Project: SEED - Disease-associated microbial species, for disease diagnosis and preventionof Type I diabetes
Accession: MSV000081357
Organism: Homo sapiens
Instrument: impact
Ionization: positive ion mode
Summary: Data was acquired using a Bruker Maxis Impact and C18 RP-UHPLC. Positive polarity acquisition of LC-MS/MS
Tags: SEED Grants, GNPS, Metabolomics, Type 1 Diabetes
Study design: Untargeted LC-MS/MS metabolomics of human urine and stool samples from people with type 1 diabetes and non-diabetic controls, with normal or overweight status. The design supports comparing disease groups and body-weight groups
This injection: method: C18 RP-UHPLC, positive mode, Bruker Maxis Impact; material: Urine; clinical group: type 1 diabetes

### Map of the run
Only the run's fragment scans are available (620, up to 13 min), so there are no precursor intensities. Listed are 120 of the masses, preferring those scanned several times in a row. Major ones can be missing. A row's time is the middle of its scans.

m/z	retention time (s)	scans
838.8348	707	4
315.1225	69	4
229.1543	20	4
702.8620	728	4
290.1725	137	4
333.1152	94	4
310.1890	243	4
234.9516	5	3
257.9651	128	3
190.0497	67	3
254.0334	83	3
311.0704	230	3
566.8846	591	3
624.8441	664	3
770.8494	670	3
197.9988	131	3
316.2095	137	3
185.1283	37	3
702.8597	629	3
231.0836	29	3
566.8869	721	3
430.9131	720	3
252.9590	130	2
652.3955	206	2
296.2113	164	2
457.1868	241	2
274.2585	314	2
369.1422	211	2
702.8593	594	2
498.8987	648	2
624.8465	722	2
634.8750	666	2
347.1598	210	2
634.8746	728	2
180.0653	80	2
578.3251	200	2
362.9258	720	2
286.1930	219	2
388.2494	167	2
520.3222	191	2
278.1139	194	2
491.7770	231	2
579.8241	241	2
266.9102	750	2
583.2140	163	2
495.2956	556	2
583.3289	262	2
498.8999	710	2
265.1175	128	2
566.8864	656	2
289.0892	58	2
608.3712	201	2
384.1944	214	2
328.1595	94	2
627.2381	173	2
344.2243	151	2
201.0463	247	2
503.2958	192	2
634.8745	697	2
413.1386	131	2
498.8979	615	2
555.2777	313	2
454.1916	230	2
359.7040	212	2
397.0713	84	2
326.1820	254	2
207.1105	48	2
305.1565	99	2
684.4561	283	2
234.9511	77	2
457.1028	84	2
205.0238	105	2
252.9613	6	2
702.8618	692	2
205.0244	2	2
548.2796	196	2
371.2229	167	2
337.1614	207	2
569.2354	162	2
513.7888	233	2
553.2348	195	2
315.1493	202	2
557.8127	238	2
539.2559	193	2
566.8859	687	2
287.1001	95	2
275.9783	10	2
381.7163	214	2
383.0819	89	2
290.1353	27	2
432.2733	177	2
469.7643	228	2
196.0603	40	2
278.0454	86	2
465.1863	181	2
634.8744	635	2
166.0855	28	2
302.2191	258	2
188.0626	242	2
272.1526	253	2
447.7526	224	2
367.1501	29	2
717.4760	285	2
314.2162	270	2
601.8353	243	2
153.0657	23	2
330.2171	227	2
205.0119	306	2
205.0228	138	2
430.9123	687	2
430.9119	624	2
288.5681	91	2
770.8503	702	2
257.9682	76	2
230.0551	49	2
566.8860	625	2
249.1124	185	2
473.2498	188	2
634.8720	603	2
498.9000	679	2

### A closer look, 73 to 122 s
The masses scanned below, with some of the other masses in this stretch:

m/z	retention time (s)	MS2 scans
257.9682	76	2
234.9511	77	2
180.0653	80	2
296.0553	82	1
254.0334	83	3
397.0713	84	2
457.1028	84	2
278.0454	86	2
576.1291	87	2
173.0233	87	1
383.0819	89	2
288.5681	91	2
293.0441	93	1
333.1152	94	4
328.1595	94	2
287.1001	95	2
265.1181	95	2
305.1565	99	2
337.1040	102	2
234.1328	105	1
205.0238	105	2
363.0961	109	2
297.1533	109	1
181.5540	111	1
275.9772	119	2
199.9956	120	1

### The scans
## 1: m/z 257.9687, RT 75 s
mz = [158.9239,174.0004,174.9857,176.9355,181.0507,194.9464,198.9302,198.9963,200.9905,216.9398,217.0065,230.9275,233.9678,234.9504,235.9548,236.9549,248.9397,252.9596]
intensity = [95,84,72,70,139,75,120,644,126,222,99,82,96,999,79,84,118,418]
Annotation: Reads as inorganic or metal-containing ion. Estimated probability 0.80.

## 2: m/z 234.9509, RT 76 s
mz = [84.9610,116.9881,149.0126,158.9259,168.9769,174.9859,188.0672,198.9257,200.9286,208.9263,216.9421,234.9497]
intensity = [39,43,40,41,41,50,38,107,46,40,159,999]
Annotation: Reads as inorganic or metal-containing ion. Estimated probability 0.80.

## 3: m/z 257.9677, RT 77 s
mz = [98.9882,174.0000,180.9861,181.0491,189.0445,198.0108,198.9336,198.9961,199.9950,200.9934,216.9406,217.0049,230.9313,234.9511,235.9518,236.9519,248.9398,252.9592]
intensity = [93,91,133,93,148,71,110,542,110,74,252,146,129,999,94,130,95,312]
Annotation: Reads as inorganic or metal-containing ion. Estimated probability 0.80.

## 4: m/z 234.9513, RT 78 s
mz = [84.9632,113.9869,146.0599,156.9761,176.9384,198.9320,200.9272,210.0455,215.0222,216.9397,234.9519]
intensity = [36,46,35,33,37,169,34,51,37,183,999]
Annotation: Reads as inorganic or metal-containing ion. Estimated probability 0.80.

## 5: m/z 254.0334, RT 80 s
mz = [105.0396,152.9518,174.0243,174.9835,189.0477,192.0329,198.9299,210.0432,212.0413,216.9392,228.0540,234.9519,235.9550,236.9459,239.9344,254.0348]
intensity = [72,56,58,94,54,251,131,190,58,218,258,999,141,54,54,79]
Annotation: Reads as inorganic or metal-containing ion. Estimated probability 0.80.

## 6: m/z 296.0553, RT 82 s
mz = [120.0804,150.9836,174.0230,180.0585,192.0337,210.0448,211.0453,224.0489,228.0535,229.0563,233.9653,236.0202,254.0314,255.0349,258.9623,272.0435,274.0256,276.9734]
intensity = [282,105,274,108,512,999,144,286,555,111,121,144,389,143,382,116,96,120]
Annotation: Likely calcium adduct ion: CaC10H14N3O5+. Estimated probability 0.51.

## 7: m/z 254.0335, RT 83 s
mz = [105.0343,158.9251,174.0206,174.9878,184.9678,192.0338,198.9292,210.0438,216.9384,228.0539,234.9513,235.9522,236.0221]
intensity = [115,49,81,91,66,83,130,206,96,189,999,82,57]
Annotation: Reads as inorganic or metal-containing ion. Estimated probability 0.80.

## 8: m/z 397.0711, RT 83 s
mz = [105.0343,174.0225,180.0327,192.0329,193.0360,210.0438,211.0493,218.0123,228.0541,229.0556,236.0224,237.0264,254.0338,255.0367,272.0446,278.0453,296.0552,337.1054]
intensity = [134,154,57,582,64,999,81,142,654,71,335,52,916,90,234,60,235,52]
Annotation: Candidate ion formulas, none certain: C16H17N2O8S+, score 0.16. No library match.

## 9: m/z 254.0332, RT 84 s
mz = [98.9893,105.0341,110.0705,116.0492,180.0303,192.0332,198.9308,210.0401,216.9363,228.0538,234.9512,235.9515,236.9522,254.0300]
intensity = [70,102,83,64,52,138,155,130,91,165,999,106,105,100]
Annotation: Reads as inorganic or metal-containing ion. Estimated probability 0.80.

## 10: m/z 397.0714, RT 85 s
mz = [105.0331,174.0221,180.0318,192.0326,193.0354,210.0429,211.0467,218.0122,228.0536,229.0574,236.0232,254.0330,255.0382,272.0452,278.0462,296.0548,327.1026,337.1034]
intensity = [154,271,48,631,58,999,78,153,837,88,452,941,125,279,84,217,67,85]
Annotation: Candidate ion formulas, none certain: C16H17N2O8S+, score 0.18. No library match.

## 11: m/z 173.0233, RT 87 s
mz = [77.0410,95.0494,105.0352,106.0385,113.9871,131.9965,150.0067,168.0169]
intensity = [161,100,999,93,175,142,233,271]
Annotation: Tentative composition C10H5O3+. Another ion of the same compound would help confirm this. Estimated probability 0.84.

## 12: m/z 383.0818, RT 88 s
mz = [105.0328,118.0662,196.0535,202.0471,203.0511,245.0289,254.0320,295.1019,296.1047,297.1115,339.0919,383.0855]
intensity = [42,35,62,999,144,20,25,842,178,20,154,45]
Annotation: Mass differences fit CO2 to 339.0919. Candidate ion formulas, none certain: C18H15N4O4S+, score 0.12. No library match.

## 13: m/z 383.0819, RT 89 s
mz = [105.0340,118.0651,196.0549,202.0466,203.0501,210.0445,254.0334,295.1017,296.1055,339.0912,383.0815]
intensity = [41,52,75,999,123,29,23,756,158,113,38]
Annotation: Mass differences fit CO2 to 339.0912. Candidate ion formulas, none certain: C18H15N4O4S+, score 0.10. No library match.

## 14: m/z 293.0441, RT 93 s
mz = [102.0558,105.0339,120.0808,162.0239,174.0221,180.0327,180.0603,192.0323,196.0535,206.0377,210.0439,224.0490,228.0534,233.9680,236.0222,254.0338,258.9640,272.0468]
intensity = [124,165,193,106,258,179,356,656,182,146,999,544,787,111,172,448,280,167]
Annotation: Fragments with one fitting formula: 102.0558 C4H8NO2+. No confident formula. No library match.

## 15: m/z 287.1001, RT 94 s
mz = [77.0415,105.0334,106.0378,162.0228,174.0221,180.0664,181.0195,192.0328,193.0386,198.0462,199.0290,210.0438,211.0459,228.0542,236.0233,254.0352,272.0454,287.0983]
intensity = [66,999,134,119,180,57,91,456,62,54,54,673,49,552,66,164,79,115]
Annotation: C13H16N2O4, seen as [M+Na]+; assigned to Phenylacetylglutamine, NC(=O)CCC(NC(=O)Cc1ccccc1)C(=O)O. Some main peaks are unassigned, so the spectrum may be mixed.

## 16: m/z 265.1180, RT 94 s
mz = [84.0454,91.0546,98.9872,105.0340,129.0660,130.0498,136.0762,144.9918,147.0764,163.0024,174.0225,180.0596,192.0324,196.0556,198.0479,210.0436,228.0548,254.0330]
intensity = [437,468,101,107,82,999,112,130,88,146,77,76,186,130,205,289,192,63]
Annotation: Comes out with scan 15, and the two masses fit one molecule, C13H16N2O4, as [M+Na]+ there and [M+H]+ here. [M+H]+ of C13H16N2O4, probably Phenylacetylglutamine, NC(=O)CCC(NC(=O)Cc1ccccc1)C(=O)O. Estimated probability 0.77. Class: Carboxylic acids and derivatives.
Possible structures for C13H16N2O4 [M+H]+ (probability):
Phenylacetylglutamine, NC(=O)CCC(NC(=O)Cc1ccccc1)C(=O)O: 0.77
not listed: 0.23
Peaks:
m/z 147.0764 C5H11N2O3+ (*NC(CCC(N)=O)C(=O)O)
m/z 136.0762 C8H10NO+ (*NC(=O)Cc1ccccc1)
m/z 130.0498 C5H8NO3+ (*C(CCC(N)=O)C(=O)O)
m/z 129.0660 C5H9N2O2+
m/z 105.0340 C7H5O+
m/z 91.0546 C7H7+ benzyl/tropylium
m/z 84.0454 C4H6NO+

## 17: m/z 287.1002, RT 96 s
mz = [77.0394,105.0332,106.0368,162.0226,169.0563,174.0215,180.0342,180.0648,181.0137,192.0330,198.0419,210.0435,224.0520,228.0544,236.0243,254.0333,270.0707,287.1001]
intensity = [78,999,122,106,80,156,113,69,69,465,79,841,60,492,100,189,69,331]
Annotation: C13H16N2O4, seen as [M+Na]+; assigned to Phenylacetylglutamine, NC(=O)CCC(NC(=O)Cc1ccccc1)C(=O)O. Some main peaks are unassigned, so the spectrum may be mixed.

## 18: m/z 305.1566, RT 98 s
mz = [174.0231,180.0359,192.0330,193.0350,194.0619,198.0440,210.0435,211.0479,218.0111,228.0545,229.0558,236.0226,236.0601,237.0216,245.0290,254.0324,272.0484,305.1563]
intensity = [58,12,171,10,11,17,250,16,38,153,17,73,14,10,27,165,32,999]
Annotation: Ion formula C12H26NaO7+; adduct and structure open. Another ion of the same compound would help confirm this.

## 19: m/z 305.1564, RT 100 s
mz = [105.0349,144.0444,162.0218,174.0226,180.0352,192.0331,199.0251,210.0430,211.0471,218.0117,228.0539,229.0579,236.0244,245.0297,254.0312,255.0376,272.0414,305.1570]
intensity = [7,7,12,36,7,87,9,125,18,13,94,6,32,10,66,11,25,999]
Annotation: Ion formula C12H26NaO7+; adduct and structure open. Another ion of the same compound would help confirm this.

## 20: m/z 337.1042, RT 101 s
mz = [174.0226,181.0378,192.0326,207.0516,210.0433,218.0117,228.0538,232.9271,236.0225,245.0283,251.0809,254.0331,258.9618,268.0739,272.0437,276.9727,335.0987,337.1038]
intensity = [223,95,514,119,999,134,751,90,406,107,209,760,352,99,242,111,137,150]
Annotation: Candidate ion formulas, none certain: C15H17N2O7+, score 0.36. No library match.

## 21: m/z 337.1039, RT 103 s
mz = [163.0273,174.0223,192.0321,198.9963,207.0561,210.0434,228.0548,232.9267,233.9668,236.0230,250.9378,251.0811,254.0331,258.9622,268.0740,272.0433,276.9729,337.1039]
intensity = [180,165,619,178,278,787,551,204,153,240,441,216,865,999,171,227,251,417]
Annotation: Tentative composition C15H22KO6+. Another ion of the same compound would help confirm this.

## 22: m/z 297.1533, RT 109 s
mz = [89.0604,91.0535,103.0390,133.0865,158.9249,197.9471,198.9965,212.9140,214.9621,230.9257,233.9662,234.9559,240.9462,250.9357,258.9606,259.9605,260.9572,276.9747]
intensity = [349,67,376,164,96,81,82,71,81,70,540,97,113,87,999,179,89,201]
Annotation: Fragments with one fitting formula: 89.0604 C4H9O2+. Possible markers: 89.0604 (polyethylene glycol unit). No confident formula. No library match.

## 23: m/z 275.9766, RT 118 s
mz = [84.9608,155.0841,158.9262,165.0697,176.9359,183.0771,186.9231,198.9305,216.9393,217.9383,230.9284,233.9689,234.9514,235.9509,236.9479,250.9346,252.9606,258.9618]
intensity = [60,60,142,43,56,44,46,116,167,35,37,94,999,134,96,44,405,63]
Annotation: Reads as inorganic or metal-containing ion. Estimated probability 0.80.

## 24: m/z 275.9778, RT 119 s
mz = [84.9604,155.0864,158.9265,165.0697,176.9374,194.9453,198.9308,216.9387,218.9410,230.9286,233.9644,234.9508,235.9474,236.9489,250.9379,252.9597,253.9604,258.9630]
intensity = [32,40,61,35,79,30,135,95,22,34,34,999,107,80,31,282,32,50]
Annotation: Reads as inorganic or metal-containing ion. Estimated probability 0.80.

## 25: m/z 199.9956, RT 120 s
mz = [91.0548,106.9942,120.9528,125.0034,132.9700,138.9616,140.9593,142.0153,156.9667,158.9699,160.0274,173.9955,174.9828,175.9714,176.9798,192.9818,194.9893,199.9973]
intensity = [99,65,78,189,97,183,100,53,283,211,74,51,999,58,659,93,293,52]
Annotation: Reads as inorganic or metal-containing ion. Estimated probability 0.80.

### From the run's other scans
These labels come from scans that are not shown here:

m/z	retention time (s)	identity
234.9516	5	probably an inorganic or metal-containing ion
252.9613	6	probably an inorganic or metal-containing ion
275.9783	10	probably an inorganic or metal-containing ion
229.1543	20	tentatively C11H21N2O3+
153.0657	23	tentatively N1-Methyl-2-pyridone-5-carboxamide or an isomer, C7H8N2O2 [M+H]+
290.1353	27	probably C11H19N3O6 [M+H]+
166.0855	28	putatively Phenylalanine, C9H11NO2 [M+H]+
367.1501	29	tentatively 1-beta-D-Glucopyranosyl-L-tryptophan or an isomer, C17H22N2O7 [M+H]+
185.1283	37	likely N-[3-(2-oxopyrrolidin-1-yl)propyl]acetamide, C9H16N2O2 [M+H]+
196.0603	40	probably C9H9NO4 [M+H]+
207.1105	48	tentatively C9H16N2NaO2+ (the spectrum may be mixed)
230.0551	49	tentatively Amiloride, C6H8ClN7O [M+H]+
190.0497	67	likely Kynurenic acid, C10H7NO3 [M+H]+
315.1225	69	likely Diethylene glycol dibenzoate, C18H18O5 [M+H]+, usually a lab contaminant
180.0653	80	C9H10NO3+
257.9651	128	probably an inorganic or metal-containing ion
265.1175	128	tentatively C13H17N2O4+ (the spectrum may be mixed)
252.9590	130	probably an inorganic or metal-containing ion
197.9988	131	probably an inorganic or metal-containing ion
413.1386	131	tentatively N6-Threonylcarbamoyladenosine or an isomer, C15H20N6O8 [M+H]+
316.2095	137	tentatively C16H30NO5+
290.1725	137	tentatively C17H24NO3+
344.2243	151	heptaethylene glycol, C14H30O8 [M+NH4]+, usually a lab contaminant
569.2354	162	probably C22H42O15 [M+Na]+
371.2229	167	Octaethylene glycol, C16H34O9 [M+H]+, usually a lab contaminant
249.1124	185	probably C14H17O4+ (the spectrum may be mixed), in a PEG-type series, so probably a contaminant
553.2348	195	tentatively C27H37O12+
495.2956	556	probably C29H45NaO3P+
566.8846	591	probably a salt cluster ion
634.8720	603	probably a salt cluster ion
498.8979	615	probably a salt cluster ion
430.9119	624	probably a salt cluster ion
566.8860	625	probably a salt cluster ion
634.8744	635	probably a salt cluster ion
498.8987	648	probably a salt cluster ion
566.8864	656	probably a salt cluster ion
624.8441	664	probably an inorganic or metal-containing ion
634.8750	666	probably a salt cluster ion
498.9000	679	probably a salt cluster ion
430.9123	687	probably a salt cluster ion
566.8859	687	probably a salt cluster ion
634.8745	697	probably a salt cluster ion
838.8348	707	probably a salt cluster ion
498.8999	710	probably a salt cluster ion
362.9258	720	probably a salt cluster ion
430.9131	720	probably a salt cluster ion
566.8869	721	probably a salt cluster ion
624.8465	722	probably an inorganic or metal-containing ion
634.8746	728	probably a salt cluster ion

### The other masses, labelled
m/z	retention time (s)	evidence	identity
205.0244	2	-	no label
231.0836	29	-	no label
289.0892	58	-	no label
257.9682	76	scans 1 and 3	probably an inorganic or metal-containing ion
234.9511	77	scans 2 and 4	probably an inorganic or metal-containing ion
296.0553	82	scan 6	probably a calcium adduct ion
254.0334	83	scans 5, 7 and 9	probably an inorganic or metal-containing ion
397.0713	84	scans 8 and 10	no label
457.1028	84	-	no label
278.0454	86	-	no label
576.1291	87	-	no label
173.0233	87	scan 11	tentatively C10H5O3+
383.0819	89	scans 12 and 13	no label
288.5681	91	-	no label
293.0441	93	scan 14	no label
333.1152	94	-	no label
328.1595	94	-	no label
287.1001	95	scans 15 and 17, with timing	probably [M+Na]+ of the molecule that gives 265.1181 (likely Phenylacetylglutamine)
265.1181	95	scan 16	likely Phenylacetylglutamine, C13H16N2O4 [M+H]+
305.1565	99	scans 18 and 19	probably C12H26NaO7+
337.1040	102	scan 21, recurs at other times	tentatively C15H22KO6+ (perhaps background, or a peak's tail)
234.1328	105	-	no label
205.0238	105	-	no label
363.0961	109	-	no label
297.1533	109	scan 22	no label
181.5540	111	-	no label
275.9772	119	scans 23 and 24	probably an inorganic or metal-containing ion
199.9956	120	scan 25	probably an inorganic or metal-containing ion
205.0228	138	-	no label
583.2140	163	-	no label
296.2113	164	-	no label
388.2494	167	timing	probably [M+NH4]+ of the molecule that gives 371.2229 (Octaethylene glycol), usually a lab contaminant
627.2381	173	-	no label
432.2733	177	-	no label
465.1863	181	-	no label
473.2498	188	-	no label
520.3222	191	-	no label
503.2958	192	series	probably an ethoxylated polymer, in a series 44.026 Da apart in neutral mass
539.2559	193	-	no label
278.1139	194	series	probably an ethoxylated polymer, in a series 44.026 Da apart in neutral mass
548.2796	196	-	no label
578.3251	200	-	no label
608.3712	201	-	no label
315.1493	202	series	probably an ethoxylated polymer, in a series 44.026 Da apart in neutral mass
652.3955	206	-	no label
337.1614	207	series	probably an ethoxylated polymer, in a series 44.026 Da apart in neutral mass
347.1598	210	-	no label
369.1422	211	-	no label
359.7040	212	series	probably an ethoxylated polymer, in a series 44.026 Da apart in neutral mass
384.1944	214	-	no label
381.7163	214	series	probably an ethoxylated polymer, in a series 44.026 Da apart in neutral mass
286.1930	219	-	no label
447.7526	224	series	probably an ethoxylated polymer, in a series 44.026 Da apart in neutral mass
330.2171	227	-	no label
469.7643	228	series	probably an ethoxylated polymer, in a series 44.026 Da apart in neutral mass
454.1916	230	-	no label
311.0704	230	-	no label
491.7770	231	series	probably an ethoxylated polymer, in a series 44.026 Da apart in neutral mass
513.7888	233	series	probably an ethoxylated polymer, in a series 44.026 Da apart in neutral mass
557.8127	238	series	probably an ethoxylated polymer, in a series 44.026 Da apart in neutral mass
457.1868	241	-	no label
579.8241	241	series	probably an ethoxylated polymer, in a series 44.026 Da apart in neutral mass
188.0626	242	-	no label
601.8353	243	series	probably an ethoxylated polymer, in a series 44.026 Da apart in neutral mass
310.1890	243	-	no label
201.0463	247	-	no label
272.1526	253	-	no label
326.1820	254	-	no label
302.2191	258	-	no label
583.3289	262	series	probably an ethoxylated polymer, in a series 44.026 Da apart in neutral mass
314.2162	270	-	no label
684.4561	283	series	probably an ethoxylated polymer, in a series 44.026 Da apart in neutral mass
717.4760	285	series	probably an ethoxylated polymer, in a series 44.026 Da apart in neutral mass
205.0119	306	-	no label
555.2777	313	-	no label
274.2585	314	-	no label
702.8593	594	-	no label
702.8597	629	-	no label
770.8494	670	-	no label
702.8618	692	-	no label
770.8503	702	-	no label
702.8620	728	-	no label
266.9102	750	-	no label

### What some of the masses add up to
- At 95 s, 2 masses probably come from one molecule, likely Phenylacetylglutamine (C13H16N2O4): 265.1181 [M+H]+ and 287.1001 [M+Na]+.
- At 167 s, 2 masses probably come from one molecule, Octaethylene glycol (C16H34O9), usually a lab contaminant: 371.2229 [M+H]+ and 388.2494 [M+NH4]+.